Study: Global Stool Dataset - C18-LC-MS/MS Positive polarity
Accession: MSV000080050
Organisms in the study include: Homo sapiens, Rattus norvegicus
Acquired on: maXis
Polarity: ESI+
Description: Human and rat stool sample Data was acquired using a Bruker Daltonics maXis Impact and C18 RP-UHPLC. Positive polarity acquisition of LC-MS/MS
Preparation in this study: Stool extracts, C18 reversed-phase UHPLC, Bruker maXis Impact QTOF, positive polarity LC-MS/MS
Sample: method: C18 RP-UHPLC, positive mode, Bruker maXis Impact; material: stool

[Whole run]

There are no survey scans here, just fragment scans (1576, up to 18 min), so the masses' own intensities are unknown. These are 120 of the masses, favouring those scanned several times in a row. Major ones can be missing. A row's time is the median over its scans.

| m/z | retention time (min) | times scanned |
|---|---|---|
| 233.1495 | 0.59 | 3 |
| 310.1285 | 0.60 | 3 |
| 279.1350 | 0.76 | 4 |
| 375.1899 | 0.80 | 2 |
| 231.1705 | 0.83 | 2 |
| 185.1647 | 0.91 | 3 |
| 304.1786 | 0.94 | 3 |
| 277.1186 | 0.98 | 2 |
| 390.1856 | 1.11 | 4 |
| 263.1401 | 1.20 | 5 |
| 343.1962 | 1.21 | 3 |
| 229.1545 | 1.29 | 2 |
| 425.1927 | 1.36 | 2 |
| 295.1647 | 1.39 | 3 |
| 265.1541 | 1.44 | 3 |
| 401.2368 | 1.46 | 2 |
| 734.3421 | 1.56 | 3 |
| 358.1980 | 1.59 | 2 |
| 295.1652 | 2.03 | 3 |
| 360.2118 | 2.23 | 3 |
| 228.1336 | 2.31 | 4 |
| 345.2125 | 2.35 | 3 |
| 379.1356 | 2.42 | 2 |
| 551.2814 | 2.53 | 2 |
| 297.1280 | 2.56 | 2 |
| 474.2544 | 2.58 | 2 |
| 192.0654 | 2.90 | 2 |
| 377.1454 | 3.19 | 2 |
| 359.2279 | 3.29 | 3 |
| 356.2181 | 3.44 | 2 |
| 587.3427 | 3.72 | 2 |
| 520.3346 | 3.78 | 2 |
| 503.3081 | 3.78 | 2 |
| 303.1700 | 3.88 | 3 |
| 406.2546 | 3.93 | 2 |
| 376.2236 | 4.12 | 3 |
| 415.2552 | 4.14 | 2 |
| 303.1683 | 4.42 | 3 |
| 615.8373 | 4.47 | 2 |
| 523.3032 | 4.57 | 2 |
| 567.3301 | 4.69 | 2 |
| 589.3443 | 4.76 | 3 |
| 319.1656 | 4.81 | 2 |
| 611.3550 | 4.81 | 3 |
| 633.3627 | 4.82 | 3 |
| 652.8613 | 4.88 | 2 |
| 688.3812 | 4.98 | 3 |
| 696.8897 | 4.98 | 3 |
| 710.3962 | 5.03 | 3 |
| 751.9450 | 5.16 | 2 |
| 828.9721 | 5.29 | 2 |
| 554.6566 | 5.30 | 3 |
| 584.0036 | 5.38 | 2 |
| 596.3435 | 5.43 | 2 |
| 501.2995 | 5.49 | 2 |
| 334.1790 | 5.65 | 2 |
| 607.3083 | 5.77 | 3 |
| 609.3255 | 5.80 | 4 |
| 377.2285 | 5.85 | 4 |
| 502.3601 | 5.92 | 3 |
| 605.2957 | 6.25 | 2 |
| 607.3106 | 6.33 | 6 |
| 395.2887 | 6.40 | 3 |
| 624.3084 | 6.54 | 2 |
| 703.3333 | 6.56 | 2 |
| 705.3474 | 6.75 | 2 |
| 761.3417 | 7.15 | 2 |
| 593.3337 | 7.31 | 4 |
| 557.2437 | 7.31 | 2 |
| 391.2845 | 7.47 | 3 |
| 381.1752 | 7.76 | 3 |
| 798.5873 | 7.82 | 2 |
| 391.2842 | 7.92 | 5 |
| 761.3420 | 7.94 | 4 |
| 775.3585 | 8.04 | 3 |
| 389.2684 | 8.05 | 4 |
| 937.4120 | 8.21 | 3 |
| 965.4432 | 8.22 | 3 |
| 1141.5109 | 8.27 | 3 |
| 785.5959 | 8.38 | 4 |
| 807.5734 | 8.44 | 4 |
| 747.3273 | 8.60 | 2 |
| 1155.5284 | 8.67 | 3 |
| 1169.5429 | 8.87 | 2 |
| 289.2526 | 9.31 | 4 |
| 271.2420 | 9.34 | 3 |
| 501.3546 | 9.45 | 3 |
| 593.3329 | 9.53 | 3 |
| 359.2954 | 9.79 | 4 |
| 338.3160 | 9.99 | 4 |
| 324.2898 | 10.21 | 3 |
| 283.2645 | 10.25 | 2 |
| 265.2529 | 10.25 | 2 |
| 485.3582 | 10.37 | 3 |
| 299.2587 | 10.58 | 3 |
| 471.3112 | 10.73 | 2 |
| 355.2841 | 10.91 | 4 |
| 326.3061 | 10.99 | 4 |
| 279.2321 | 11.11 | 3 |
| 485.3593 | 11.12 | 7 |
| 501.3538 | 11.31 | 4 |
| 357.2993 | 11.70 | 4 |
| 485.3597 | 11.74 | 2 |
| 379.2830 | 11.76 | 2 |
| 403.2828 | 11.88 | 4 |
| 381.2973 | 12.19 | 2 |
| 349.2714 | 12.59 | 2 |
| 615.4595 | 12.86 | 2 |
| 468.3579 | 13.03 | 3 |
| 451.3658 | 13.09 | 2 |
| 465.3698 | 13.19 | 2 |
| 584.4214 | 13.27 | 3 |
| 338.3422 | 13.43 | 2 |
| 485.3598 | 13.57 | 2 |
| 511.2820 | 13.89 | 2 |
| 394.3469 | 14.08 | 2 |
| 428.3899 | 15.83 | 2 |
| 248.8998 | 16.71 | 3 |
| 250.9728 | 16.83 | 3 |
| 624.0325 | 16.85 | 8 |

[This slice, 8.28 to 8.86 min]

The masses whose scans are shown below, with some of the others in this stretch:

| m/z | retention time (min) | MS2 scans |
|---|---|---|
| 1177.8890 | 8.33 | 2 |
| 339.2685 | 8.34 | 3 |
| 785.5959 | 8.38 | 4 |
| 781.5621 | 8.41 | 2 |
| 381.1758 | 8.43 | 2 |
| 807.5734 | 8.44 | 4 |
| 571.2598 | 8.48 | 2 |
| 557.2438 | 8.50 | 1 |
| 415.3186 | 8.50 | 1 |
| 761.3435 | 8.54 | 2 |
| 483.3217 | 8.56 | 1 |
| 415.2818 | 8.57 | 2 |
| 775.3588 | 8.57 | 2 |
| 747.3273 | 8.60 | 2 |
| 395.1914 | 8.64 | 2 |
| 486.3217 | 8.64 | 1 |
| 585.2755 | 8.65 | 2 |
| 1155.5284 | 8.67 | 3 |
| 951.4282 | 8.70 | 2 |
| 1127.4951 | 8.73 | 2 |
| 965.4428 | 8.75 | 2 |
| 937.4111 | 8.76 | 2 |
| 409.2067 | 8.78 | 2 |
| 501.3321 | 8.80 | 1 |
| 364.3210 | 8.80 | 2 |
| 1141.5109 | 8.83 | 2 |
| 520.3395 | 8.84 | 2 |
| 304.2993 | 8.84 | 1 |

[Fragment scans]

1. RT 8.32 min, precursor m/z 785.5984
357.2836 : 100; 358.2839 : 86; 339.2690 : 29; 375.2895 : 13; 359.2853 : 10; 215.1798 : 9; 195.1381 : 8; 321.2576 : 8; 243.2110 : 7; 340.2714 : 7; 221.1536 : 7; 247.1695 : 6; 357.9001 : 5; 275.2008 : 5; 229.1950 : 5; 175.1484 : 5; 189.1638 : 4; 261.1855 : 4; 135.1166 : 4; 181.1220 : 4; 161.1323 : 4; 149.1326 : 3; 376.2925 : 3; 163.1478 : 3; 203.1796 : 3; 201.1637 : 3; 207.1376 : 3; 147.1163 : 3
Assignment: The ion is C48H81O8+.

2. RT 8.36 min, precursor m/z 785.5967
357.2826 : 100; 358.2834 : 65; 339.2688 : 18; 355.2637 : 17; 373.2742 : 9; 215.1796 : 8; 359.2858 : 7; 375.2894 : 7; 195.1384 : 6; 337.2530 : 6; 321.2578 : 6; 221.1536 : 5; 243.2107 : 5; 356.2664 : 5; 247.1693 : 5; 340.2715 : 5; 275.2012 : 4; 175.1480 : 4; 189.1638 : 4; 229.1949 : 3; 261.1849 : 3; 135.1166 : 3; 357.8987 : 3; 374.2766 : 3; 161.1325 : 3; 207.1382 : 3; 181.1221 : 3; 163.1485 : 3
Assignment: Peaks explained: 375.2894 C24H39O3+, 373.2742 C24H37O3+, 355.2637 C24H35O2+, 339.2688 C24H35O+, 215.1796 C16H23+, 195.1384 C12H19O2+. The ion is C48H81O8+.

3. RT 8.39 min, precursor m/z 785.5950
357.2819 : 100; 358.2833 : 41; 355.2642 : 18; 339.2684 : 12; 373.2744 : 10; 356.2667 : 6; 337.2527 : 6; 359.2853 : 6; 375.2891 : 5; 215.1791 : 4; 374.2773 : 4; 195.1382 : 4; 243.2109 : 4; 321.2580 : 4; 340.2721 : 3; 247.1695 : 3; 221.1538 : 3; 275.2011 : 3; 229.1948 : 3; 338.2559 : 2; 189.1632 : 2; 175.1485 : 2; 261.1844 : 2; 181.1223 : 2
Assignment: Fragment formulas: 355.2642 C24H35O2+, 339.2684 C24H35O+. The ion is C48H81O8+.

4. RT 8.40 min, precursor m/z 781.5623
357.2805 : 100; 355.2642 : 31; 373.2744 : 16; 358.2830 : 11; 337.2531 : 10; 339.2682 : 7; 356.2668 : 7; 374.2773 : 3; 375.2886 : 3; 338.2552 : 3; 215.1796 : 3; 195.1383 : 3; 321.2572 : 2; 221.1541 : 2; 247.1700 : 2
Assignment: Assigned ions: 373.2744 C24H37O3+, 355.2642 C24H35O2+, 339.2682 C24H35O+, 337.2531 C24H33O+. The ion is C48H77O8+.

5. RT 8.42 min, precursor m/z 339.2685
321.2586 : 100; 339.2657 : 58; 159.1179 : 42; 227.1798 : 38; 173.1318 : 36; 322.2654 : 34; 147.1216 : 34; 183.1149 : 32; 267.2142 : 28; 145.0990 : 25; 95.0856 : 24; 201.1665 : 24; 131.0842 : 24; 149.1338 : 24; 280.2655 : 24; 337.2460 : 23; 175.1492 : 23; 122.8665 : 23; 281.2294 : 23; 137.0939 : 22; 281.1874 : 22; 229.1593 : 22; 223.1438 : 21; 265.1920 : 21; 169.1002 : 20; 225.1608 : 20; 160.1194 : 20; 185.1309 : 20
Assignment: Best ion formula, uncertain: C24H35O+.

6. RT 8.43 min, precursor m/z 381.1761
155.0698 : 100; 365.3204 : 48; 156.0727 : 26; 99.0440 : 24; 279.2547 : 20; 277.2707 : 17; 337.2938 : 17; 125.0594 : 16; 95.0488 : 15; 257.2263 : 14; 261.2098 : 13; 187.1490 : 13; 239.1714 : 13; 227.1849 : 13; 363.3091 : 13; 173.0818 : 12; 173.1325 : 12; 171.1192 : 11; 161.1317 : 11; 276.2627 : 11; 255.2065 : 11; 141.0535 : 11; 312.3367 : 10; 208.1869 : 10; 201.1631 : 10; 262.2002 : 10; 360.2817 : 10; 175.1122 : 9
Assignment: Low-mass fragments fit 173.1325 C13H17+, 161.1317 C12H17+.

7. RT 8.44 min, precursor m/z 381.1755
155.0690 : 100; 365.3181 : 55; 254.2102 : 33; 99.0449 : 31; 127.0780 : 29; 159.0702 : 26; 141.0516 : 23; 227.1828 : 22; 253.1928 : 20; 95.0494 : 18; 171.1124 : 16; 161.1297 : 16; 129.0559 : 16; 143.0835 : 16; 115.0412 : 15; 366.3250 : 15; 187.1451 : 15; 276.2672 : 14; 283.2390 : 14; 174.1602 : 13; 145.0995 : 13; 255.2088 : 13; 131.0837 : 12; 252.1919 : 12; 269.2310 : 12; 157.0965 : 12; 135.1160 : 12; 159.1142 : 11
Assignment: Low-mass fragments fit 174.1602 C8H20N3O+, 135.1160 C10H15+, 95.0494 C6H7O+.

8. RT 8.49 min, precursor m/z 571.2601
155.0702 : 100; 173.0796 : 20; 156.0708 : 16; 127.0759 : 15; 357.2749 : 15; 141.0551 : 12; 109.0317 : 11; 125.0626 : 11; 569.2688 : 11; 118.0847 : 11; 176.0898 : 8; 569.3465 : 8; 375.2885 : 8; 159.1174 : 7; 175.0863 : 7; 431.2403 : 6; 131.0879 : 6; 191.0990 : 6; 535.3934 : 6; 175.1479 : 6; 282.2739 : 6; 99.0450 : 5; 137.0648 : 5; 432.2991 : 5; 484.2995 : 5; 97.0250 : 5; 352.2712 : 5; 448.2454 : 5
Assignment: Low-mass fragments fit 159.1174 C12H15+, 155.0702 C8H11O3+, 141.0551 C7H9O3+, 127.0759 C7H11O2+.

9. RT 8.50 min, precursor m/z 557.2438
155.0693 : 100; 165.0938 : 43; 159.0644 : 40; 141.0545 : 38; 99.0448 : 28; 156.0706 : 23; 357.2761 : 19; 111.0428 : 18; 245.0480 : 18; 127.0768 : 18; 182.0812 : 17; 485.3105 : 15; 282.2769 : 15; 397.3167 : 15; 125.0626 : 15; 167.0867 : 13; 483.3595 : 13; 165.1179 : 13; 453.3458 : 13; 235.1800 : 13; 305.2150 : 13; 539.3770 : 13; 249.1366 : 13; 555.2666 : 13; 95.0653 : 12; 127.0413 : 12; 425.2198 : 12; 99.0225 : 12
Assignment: Likely formula C33H33FN2O5 ([M+H]+, ion C33H34FN2O5+). Class: Pyrroles. A better scan would help confirm this.
Structure candidates for C33H33FN2O5 [M+H]+, most likely first: 25% O-Hydroxyatorvastatin lactone, CC(C)c1c(C(=O)Nc2ccccc2O)c(-c2ccccc2)c(-c2ccc(F)cc2)n1CCC1CC(O)CC(=O)O1; 8% P-Hydroxyatorvastatin lactone, CC(C)c1c(C(=O)Nc2ccc(O)cc2)c(-c2ccccc2)c(-c2ccc(F)cc2)n1CCC1CC(O)CC(=O)O1; 67% other

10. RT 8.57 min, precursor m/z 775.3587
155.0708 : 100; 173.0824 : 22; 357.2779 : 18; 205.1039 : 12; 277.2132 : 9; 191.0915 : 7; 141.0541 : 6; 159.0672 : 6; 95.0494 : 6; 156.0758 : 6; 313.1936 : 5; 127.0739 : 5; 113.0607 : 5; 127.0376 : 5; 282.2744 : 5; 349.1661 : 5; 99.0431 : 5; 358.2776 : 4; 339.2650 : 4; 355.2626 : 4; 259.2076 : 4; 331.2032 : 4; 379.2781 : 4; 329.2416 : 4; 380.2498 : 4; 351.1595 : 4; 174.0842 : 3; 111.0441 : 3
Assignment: Low-mass fragments fit 155.0708 C8H11O3+, 95.0494 C6H7O+.

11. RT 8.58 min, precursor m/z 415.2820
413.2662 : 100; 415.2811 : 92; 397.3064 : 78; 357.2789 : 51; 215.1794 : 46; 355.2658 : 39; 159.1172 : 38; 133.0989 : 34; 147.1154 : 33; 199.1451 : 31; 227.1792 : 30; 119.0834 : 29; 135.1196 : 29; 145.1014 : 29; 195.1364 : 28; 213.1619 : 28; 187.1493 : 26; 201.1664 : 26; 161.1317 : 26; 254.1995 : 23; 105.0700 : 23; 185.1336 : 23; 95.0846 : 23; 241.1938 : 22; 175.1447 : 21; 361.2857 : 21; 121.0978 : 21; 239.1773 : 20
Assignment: The ion is C24H40NaO4+. Class: Steroids and steroid derivatives.

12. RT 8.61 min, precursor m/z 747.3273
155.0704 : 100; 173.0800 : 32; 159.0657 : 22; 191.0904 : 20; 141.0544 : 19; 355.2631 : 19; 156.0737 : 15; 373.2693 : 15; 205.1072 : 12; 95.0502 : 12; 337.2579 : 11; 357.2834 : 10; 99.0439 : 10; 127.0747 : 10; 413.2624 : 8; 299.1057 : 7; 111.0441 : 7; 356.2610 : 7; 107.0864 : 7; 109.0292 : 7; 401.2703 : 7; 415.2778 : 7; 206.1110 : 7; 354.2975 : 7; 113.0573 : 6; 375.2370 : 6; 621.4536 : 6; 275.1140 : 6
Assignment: Low-mass fragments fit 155.0704 C8H11O3+, 111.0441 C6H7O2+.

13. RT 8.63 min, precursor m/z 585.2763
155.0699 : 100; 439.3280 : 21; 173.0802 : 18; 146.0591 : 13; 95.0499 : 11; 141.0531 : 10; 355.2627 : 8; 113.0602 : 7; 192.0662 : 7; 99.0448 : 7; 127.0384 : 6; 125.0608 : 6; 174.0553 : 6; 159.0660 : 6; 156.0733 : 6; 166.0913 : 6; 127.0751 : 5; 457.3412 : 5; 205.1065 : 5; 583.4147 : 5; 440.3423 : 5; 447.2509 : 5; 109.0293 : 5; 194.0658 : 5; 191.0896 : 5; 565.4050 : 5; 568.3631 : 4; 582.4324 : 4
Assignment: Low-mass fragments fit 113.0602 C6H9O2+, 99.0448 C5H7O2+, 95.0499 C6H7O+.

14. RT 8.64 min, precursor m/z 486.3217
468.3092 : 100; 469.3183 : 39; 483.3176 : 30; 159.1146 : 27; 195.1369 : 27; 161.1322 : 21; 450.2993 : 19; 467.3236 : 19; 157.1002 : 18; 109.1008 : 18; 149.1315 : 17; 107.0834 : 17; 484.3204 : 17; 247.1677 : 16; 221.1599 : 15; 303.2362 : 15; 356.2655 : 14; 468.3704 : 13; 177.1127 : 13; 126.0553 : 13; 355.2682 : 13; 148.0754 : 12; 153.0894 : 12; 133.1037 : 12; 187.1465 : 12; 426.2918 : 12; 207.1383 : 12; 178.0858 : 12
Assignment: Peaks explained: 468.3092 C29H42NO4+, 195.1369 C12H19O2+, 161.1322 C12H17+. The ion is C29H44NO5+.
Structure candidates for C29H43NO5 [M+H]+, most likely first: 11% CC12CCC3C(CCC4(O)CC(O)CCC34C=NC3CCCCC3)C1(O)CCC2C1=CC(=O)OC1; 5% Delaminomycin C, CCC(O)C(C)C=CC=CC(O)CC1C=CC2CC(C)CC(C)C2C1(C)C(O)=C1C(=O)CNC1=O; 84% other

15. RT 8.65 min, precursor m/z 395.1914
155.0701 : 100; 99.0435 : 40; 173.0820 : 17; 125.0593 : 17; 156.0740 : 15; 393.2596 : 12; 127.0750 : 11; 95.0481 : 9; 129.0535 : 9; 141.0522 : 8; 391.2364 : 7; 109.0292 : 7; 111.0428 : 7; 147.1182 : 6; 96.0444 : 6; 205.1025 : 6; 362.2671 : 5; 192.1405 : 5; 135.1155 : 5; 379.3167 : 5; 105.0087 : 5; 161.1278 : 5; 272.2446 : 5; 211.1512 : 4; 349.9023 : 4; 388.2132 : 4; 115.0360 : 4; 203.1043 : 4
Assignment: Best ion formula, uncertain: C17H31O10+.

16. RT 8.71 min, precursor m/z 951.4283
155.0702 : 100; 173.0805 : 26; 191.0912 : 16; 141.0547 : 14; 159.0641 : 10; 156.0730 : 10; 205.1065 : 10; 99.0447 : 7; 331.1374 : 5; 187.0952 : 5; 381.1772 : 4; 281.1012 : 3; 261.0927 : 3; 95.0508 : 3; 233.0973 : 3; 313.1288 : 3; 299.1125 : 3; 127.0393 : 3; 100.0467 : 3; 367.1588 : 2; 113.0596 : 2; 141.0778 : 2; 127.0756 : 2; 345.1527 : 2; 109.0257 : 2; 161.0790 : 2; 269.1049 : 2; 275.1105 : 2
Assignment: Low-mass fragments fit 155.0702 C8H11O3+, 141.0547 C7H9O3+, 99.0447 C5H7O2+.

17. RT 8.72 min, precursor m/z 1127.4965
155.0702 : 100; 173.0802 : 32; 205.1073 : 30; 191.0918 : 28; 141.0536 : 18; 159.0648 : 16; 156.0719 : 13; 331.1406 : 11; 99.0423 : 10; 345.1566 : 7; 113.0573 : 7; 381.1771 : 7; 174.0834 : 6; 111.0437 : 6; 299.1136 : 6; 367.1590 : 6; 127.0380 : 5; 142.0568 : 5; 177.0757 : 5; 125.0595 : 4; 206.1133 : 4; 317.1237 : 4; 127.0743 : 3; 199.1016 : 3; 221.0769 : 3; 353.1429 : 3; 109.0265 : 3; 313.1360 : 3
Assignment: Assigned ions: 205.1073 C9H17O5+, 191.0918 C8H15O5+, 173.0802 C8H13O4+, 159.0648 C7H11O4+, 155.0702 C8H11O3+, 141.0536 C7H9O3+. Best ion formula, uncertain: C54H79O25+.

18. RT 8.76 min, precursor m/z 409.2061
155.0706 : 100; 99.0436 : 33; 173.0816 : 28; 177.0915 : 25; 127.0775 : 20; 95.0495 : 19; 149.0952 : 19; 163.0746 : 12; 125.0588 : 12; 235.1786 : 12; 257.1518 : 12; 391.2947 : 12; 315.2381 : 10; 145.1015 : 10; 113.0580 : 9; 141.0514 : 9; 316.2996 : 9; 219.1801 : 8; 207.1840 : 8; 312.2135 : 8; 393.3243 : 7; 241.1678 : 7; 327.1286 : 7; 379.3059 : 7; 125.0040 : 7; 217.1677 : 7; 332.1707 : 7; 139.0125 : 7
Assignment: Low-mass fragments fit 155.0706 C8H11O3+, 145.1015 C11H13+, 95.0495 C6H7O+.

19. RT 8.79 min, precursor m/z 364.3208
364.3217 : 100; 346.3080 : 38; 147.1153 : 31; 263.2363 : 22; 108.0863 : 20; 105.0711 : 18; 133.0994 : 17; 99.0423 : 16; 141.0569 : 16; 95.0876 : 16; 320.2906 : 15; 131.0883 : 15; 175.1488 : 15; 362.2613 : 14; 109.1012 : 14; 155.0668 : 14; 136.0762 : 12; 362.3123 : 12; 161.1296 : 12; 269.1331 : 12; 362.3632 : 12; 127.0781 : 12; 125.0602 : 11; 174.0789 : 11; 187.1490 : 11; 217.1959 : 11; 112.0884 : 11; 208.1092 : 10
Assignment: The ion is C23H42NO2+.

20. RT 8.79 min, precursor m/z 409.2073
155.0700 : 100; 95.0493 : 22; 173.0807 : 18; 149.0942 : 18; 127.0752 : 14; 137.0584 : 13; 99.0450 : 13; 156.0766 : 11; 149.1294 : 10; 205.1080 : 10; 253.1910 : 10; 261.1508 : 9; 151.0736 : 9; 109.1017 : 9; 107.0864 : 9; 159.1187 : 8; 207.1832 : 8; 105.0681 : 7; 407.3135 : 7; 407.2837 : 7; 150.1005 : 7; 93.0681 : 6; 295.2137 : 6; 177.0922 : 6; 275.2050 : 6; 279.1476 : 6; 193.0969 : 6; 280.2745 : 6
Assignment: Low-mass fragments fit 109.1017 C8H13+, 95.0493 C6H7O+.

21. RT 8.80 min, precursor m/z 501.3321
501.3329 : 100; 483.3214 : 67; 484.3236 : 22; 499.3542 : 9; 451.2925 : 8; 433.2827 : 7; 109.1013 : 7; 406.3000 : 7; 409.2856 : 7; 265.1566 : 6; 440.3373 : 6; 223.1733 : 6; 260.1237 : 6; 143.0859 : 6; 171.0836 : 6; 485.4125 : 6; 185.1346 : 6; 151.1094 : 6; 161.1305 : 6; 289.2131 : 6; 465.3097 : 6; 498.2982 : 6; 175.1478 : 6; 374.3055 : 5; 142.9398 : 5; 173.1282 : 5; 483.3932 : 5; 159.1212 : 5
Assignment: Best ion formula, uncertain: C29H45N2O5+.
Structure candidates for C29H44N2O5 [M+H]+, most likely first: 14% Pseudotrienic acid B lactone, CCCCCCCC=CC=C(C)C1CC(=O)NCC(O)C(C)C(=O)NCCC=CC=CC=CC(=O)O1; 86% other

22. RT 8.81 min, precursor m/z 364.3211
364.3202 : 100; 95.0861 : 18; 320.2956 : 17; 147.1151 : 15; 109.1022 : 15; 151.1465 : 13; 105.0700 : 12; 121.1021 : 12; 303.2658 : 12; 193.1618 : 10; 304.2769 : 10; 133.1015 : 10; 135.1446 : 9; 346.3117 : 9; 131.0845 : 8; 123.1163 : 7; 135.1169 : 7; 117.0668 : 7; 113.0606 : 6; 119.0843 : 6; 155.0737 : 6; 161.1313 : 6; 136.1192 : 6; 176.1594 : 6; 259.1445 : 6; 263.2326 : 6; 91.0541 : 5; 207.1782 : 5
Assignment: The ion is C23H42NO2+.

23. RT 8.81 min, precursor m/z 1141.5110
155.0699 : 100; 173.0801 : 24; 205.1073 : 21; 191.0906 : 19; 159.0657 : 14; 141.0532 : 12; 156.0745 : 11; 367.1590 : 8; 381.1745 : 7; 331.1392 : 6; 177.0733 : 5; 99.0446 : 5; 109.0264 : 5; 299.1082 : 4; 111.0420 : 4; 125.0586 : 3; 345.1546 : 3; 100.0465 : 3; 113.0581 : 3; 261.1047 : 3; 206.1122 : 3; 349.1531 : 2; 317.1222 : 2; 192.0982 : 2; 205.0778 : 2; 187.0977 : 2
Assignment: Assigned ions: 367.1590 C15H27O10+, 205.1073 C9H17O5+, 191.0906 C8H15O5+, 173.0801 C8H13O4+, 159.0657 C7H11O4+, 155.0699 C8H11O3+. Best ion formula, uncertain: C48H85O30+.

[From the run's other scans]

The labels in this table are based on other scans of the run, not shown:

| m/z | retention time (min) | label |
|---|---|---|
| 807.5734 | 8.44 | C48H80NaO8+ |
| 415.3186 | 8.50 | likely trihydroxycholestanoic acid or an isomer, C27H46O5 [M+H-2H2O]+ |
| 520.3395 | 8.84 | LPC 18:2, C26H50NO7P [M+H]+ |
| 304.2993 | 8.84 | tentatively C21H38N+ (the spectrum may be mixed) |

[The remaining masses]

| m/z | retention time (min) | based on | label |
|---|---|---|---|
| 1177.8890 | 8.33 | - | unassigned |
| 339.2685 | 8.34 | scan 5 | tentatively C24H35O+ |
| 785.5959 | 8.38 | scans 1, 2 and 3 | C48H81O8+ |
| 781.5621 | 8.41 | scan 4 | probably C48H77O8+ |
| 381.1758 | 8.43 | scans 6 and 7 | unassigned |
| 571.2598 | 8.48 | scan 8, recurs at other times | unassigned (perhaps background, or a peak's tail) |
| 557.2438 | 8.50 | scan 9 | probably C33H33FN2O5 [M+H]+ |
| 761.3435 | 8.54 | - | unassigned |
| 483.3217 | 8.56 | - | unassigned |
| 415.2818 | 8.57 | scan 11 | C24H40NaO4+ |
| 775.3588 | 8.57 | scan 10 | unassigned |
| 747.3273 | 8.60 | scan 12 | unassigned |
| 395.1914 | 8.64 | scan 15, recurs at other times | tentatively C17H31O10+ (perhaps background, or a peak's tail) |
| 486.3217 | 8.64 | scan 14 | C29H44NO5+ |
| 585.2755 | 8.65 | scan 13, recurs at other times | unassigned (perhaps background, or a peak's tail) |
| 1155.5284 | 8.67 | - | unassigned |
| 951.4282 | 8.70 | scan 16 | unassigned |
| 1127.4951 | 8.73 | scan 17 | tentatively C54H79O25+ |
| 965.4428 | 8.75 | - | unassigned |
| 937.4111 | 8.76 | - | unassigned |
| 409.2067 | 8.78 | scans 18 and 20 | unassigned |
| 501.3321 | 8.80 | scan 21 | tentatively C29H45N2O5+ |
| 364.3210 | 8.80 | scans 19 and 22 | probably C23H42NO2+ |
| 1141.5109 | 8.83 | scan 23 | tentatively C48H85O30+ |